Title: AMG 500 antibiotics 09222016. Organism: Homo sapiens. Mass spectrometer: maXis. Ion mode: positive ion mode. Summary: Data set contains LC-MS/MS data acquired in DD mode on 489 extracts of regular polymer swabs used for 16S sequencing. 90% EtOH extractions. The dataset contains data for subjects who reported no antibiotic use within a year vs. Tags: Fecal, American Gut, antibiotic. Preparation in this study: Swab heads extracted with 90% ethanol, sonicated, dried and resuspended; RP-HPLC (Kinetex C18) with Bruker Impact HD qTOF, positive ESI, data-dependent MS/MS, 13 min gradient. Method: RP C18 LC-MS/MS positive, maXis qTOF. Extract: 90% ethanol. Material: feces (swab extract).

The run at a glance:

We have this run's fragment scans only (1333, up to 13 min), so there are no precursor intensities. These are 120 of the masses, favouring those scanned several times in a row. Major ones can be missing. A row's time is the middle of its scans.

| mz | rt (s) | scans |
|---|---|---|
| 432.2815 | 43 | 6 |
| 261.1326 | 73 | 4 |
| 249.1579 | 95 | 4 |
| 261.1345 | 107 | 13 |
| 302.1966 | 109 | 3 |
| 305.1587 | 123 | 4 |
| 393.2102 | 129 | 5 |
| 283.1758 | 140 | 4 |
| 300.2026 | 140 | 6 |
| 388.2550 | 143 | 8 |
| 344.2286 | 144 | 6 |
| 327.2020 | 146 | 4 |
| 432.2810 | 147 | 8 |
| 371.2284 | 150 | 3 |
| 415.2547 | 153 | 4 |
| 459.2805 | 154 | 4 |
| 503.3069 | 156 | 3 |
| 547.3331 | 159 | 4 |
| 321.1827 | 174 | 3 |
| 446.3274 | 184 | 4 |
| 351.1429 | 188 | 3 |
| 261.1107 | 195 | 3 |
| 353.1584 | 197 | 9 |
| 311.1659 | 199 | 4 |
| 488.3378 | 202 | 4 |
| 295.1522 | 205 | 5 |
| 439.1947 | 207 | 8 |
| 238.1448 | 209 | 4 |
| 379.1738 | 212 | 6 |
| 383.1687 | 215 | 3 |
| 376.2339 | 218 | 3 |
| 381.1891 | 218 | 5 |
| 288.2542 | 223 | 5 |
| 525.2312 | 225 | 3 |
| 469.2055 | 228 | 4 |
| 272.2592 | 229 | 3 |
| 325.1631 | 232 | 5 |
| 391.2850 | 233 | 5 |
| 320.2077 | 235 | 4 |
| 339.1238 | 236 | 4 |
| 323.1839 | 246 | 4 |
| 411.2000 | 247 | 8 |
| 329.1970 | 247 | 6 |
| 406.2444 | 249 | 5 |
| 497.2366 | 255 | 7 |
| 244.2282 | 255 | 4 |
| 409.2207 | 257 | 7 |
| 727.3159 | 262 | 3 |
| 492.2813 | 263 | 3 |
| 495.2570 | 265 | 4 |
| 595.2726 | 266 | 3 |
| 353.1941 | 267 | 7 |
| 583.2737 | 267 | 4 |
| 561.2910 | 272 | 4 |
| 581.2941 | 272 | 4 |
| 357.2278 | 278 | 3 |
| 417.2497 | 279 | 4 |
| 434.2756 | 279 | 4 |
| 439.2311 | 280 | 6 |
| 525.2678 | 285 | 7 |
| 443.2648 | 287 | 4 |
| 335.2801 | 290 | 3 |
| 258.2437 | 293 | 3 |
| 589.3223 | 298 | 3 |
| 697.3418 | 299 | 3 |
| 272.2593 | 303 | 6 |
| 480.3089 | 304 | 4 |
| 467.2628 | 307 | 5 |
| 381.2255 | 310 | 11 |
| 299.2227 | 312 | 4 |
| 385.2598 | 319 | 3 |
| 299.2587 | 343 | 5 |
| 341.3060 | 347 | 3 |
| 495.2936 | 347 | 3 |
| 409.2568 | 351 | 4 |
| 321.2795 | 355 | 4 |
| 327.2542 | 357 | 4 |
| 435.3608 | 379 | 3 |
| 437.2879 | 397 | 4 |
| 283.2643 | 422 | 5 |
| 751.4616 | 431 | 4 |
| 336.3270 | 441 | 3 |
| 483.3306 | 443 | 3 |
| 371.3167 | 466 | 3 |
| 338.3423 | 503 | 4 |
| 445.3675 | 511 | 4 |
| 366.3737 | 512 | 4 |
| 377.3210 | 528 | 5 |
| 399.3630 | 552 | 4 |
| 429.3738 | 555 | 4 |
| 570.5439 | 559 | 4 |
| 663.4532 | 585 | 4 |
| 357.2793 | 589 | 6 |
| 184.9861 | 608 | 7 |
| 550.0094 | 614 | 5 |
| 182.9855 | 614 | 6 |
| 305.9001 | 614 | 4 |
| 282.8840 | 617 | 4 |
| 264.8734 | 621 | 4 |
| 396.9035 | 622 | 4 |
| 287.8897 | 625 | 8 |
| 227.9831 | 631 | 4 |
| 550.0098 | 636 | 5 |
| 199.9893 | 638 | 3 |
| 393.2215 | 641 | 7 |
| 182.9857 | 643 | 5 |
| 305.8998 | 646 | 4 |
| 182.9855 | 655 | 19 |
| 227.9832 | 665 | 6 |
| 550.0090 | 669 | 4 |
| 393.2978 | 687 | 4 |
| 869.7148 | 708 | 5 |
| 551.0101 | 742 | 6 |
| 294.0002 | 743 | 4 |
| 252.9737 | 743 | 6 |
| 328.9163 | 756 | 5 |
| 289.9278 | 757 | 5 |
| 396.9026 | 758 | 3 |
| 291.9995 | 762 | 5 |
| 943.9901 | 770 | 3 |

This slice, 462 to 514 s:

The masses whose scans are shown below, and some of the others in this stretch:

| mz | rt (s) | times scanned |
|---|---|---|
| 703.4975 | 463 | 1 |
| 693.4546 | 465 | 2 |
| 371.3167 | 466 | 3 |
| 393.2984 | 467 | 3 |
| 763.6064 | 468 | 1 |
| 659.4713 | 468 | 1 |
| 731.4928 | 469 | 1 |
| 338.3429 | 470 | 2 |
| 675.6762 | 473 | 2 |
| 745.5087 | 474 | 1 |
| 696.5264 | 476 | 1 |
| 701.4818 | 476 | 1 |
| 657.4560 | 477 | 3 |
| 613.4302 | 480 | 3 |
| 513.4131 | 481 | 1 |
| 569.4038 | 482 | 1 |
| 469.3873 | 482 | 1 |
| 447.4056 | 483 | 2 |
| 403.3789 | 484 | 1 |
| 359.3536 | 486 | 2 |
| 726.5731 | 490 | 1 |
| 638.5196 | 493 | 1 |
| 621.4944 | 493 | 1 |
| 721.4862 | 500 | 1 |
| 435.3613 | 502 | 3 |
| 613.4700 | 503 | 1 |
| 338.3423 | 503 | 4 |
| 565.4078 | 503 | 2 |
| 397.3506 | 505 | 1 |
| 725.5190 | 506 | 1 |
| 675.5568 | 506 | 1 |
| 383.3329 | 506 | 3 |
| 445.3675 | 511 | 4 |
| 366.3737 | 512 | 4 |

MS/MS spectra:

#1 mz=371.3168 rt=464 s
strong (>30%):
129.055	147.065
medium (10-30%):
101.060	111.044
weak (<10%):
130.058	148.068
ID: Putatively Di(2-ethylhexyl) adipate (C22H42O4, [M+H]+): CCCCC(CC)COC(=O)CCCCC(=O)OCC(CC)CCCC.
Fragment ions:
  m/z 147.065 C6H11O4+
  m/z 129.055 C6H9O3+
  m/z 111.044 C6H7O2+
  m/z 101.060 C5H9O2+

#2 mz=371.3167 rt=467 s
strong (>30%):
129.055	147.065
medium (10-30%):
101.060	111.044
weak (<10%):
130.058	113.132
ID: [M+H]+ of Di(2-ethylhexyl) adipate (C22H42O4); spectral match. C(CCC)C(CC)COC(=O)CCCCC(=O)OCC(CC)CCCC.
Fragment ions:
  m/z 147.065 C6H11O4+
  m/z 129.055 C6H9O3+
  m/z 111.044 C6H7O2+
  m/z 101.060 C5H9O2+

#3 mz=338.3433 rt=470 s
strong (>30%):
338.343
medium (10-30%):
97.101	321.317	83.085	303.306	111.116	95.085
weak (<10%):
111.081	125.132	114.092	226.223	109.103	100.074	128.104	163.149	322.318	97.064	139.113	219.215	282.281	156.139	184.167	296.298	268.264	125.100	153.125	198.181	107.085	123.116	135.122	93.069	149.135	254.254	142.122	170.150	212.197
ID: Likely formula C22H43NO ([M+H]+, ion C22H44NO+).
Fragment ions:
  m/z 338.343 precursor
  m/z 321.317 C22H41O+
  m/z 268.264 C17H34NO+
  m/z 163.149 C12H19+
  m/z 156.139 C9H18NO+
  m/z 139.113 C9H15O+
  m/z 125.132 C9H17+
  m/z 114.092 C6H12NO+
  m/z 111.081 C7H11O+
  m/z 107.085 C8H11+
  m/z 97.101 C7H13+
  m/z 97.064 C6H9O+
  m/z 95.085 C7H11+
  m/z 93.069 C7H9+
  m/z 83.085 C6H11+

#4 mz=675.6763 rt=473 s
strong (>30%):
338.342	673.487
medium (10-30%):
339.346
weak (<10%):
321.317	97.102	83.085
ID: Comes out with scan 3, and together they fit one molecule, C22H43NO, as [M+H]+ there and [2M+H]+ here. So this ion is probably C44H87N2O2+.
Fragment ions:
  m/z 338.342 C22H44NO+
  m/z 321.317 C22H41O+
  m/z 97.102 C7H13+
  m/z 83.085 C6H11+

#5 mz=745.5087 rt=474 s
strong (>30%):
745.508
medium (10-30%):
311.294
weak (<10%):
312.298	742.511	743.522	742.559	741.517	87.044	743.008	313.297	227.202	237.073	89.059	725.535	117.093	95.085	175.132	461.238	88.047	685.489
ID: Likely CCCCCCCCCCCCCCCCCC(=O)OCCOCCOCCOCCOCCOCCOCCOCCOCCOC(C)=O or a close isomer (C38H74O12, [M+Na]+).

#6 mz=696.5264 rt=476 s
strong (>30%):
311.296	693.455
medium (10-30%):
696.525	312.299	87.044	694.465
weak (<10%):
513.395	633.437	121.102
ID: Tentatively CCCCCCCCCCCCCCCCCC(=O)OCCOCCOCCOCCOCCOCCOCCOCCOC(C)=O or a related isomer (C36H70O11, [M+NH4]+). Another ion of the same compound would help confirm this.
Fragment ions:
  m/z 696.525 precursor
  m/z 311.296 C20H39O2+
  m/z 121.102 C9H13+
  m/z 87.044 C4H7O2+

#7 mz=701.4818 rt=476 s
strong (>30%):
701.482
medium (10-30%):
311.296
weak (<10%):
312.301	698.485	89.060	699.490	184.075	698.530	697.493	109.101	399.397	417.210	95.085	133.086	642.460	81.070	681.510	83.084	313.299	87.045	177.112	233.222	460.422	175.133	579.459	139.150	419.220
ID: Appears at about the same time as scan 6, and together they fit one molecule, C36H70O11, as [M+NH4]+ there and [M+Na]+ here. Likely CCCCCCCCCCCCCCCCCC(=O)OCCOCCOCCOCCOCCOCCOCCOCCOC(C)=O or a close isomer (C36H70O11, [M+Na]+).

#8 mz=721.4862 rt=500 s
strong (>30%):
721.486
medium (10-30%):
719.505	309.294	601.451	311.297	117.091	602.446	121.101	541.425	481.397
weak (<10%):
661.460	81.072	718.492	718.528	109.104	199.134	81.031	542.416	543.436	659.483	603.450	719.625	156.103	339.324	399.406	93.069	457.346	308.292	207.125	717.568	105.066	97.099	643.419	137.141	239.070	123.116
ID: Small ions: 121.101 C9H13+, 105.066 C3H9N2O2+. No formula scored well. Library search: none.

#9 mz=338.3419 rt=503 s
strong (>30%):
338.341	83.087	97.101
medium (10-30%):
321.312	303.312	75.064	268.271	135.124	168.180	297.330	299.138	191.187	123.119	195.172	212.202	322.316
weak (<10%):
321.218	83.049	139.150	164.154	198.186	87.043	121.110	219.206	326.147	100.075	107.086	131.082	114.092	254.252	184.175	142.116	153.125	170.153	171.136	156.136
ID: Ion formula C22H44NO+; adduct and structure open. Much of the strong signal is not assigned to this ion.

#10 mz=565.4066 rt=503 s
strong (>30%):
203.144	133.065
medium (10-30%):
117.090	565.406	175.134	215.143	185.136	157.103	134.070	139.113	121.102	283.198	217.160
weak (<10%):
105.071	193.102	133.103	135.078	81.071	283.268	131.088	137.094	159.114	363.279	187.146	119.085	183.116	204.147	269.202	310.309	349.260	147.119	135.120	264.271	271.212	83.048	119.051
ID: [M+H]+ of C40H52O2; best candidate, uncertain: Canthaxanthin (Euglenanone), CC(C=CC=C(C)C=CC1=C(C)C(=O)CCC1(C)C)=CC=CC=C(C)C=CC=C(C)C=CC1=C(C)C(=O)CCC1(C)C.
Fragment ions:
  m/z 565.406 precursor
  m/z 215.143 C15H19O+
  m/z 203.144 C14H19O+
  m/z 193.102 C15H13+
  m/z 183.116 C14H15+
  m/z 133.065 C9H9O+
  m/z 121.102 C9H13+
  m/z 119.085 C9H11+
  m/z 117.090 C6H13O2+
  m/z 105.071 C8H9+
  m/z 81.071 C6H9+
Ranked candidates for C40H52O2 [M+H]+:
  Canthaxanthin (Euglenanone), CC(C=CC=C(C)C=CC1=C(C)C(=O)CCC1(C)C)=CC=CC=C(C)C=CC=C(C)C=CC1=C(C)C(=O)CCC1(C)C, p=0.58
  CC(C=CC=C(C)C=CC1=C(C)C(=O)CCC1(C)C)=CC=CC=C(C)C=CC=C(C)CCC1=C(C)C(=O)C=CC1(C)C, p=0.05
  other, p=0.37

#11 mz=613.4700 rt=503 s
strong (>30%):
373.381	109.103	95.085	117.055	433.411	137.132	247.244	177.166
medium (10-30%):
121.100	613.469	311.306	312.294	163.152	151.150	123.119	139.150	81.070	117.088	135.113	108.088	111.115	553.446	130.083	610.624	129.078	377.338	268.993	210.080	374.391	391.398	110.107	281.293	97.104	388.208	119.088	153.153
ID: Ion formula probably C35H65O8+.

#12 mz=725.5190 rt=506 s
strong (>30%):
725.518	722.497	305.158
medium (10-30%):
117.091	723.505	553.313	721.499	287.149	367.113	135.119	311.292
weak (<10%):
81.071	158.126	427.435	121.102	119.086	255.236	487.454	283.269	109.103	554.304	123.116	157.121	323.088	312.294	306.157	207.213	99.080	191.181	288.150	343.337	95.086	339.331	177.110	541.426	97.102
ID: Small ions: 123.116 C9H15+, 119.086 C9H11+, 117.091 C6H13O2+, 95.086 C7H11+. No formula scored well. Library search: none.

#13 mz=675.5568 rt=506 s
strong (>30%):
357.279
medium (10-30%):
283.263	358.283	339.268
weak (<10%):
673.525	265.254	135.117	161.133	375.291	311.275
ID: Likely formula C42H74O6 ([M+H]+, ion C42H75O6+).
Fragment ions:
  m/z 375.291 C24H39O3+
  m/z 357.279 C24H37O2+
  m/z 339.268 C24H35O+
  m/z 311.275 C23H35+
  m/z 283.263 C18H35O2+
  m/z 265.254 C18H33O+
  m/z 161.133 C12H17+
  m/z 135.117 C10H15+
Ranked candidates for C42H74O6 [M+H]+:
  CCCCCCC(O)CCCCCCCCCCC(=O)OC1CCC2(C)C(CCC3C2CC(O)C2(C)C(C(C)CCC(=O)O)CCC32)C1 (in silico), p=0.08
  CCCCCCC(O)CCCCCCCCCCC(=O)OC1CCC2(C)C(C1)CC(O)C1C2CCC2(C)C(C(C)CCC(=O)O)CCC12 (in silico), p=0.06
  other, p=0.86

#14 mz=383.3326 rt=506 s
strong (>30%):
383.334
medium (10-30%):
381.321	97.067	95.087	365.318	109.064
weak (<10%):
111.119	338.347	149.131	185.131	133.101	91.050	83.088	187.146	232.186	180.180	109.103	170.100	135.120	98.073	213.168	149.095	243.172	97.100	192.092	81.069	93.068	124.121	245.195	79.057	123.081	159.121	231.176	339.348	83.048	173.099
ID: Small ions: 133.101 C10H13+, 81.069 C6H9+. No formula scored well. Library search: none.

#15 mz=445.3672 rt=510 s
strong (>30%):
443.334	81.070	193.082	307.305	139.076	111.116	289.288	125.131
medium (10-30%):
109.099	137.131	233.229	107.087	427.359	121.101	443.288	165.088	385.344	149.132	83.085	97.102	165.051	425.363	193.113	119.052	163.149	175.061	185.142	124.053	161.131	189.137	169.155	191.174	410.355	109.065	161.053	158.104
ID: Precursor loses C2H4O2 to 385.344. Small ions: 121.101 C9H13+, 109.065 C7H9O+, 81.070 C6H9+. No formula scored well. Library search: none.

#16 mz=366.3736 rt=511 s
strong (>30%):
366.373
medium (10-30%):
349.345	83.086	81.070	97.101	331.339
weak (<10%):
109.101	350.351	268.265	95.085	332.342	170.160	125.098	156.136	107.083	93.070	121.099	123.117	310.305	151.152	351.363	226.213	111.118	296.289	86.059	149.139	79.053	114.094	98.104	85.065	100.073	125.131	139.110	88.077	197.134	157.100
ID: Probably FA 24:1 amide, C24H47NO, as [M+H]+.

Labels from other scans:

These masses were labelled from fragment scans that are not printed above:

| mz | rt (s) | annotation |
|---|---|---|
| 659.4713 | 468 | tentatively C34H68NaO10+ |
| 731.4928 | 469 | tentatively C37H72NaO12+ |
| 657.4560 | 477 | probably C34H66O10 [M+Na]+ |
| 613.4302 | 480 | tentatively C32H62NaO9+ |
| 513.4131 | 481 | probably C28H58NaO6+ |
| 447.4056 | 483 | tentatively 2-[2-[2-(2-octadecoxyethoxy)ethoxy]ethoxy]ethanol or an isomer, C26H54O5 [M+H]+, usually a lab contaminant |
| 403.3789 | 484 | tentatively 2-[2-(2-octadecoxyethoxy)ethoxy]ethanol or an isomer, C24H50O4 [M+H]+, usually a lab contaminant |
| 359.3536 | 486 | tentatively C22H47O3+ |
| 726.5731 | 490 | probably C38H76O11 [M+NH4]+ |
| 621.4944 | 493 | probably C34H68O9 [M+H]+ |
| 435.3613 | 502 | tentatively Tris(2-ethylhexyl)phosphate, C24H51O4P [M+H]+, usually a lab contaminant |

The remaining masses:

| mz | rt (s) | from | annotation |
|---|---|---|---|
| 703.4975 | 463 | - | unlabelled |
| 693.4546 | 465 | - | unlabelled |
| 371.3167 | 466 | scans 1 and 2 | putatively Di(2-ethylhexyl) adipate, C22H42O4 [M+H]+, usually a lab contaminant |
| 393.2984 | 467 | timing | probably [M+Na]+ of the molecule that gives 371.3167 (putatively Di(2-ethylhexyl) adipate), usually a lab contaminant |
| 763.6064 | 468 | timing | probably [2M+Na]+ of the molecule that gives 371.3167 (putatively Di(2-ethylhexyl) adipate), usually a lab contaminant |
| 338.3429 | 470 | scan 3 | probably C22H43NO [M+H]+ |
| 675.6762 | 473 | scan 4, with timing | probably [2M+H]+ of the molecule that gives 338.3429 (C22H43NO) |
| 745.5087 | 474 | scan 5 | likely CCCCCCCCCCCCCCCCCC(=O)OCCOCCOCCOCCOCCOCCOCCOCCOCCOC(C)=O or an isomer, C38H74O12 [M+Na]+, usually a lab contaminant |
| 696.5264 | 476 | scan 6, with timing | probably [M+NH4]+ of the molecule that gives 701.4818 (C36H70O11), usually a lab contaminant |
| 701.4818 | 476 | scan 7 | likely CCCCCCCCCCCCCCCCCC(=O)OCCOCCOCCOCCOCCOCCOCCOCCOC(C)=O or an isomer, C36H70O11 [M+Na]+, usually a lab contaminant |
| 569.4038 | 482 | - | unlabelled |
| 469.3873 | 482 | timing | probably [M+Na]+ of the molecule that gives 447.4056 (C26H54O5), usually a lab contaminant |
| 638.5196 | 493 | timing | probably [M+NH4]+ of the molecule that gives 621.4944 (C34H68O9) |
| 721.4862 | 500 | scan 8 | unlabelled |
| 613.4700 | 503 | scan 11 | tentatively C35H65O8+ |
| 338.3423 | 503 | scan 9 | probably C22H44NO+ (the spectrum may be mixed) |
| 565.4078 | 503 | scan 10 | tentatively Canthaxanthin (Euglenanone), C40H52O2 [M+H]+ |
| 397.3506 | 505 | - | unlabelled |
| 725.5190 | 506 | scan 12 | unlabelled |
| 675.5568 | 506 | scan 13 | probably C42H74O6 [M+H]+ |
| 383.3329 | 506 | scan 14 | unlabelled |
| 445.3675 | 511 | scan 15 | unlabelled |
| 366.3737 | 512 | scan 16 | likely FA 24:1 amide, C24H47NO [M+H]+, usually a lab contaminant |

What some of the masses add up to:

- At 466 s, 3 masses probably come from one molecule, putatively Di(2-ethylhexyl) adipate (C22H42O4), usually a lab contaminant: 371.3167 [M+H]+, 393.2984 [M+Na]+ and 763.6064 [2M+Na]+.
- At 470 s, 2 masses probably come from one molecule, C22H43NO: 338.3429 [M+H]+ and 675.6762 [2M+H]+.
- At 476 s, 2 masses probably come from one molecule, likely CCCCCCCCCCCCCCCCCC(=O)OCCOCCOCCOCCOCCOCCOCCOCCOC(C)=O or an isomer (C36H70O11), usually a lab contaminant: 701.4818 [M+Na]+ and 696.5264 [M+NH4]+.
- At 483 s, 2 masses probably come from one molecule, tentatively 2-[2-[2-(2-octadecoxyethoxy)ethoxy]ethoxy]ethanol or an isomer (C26H54O5), usually a lab contaminant: 447.4056 [M+H]+ and 469.3873 [M+Na]+.
- At 493 s, 2 masses probably come from one molecule, C34H68O9: 621.4944 [M+H]+ and 638.5196 [M+NH4]+.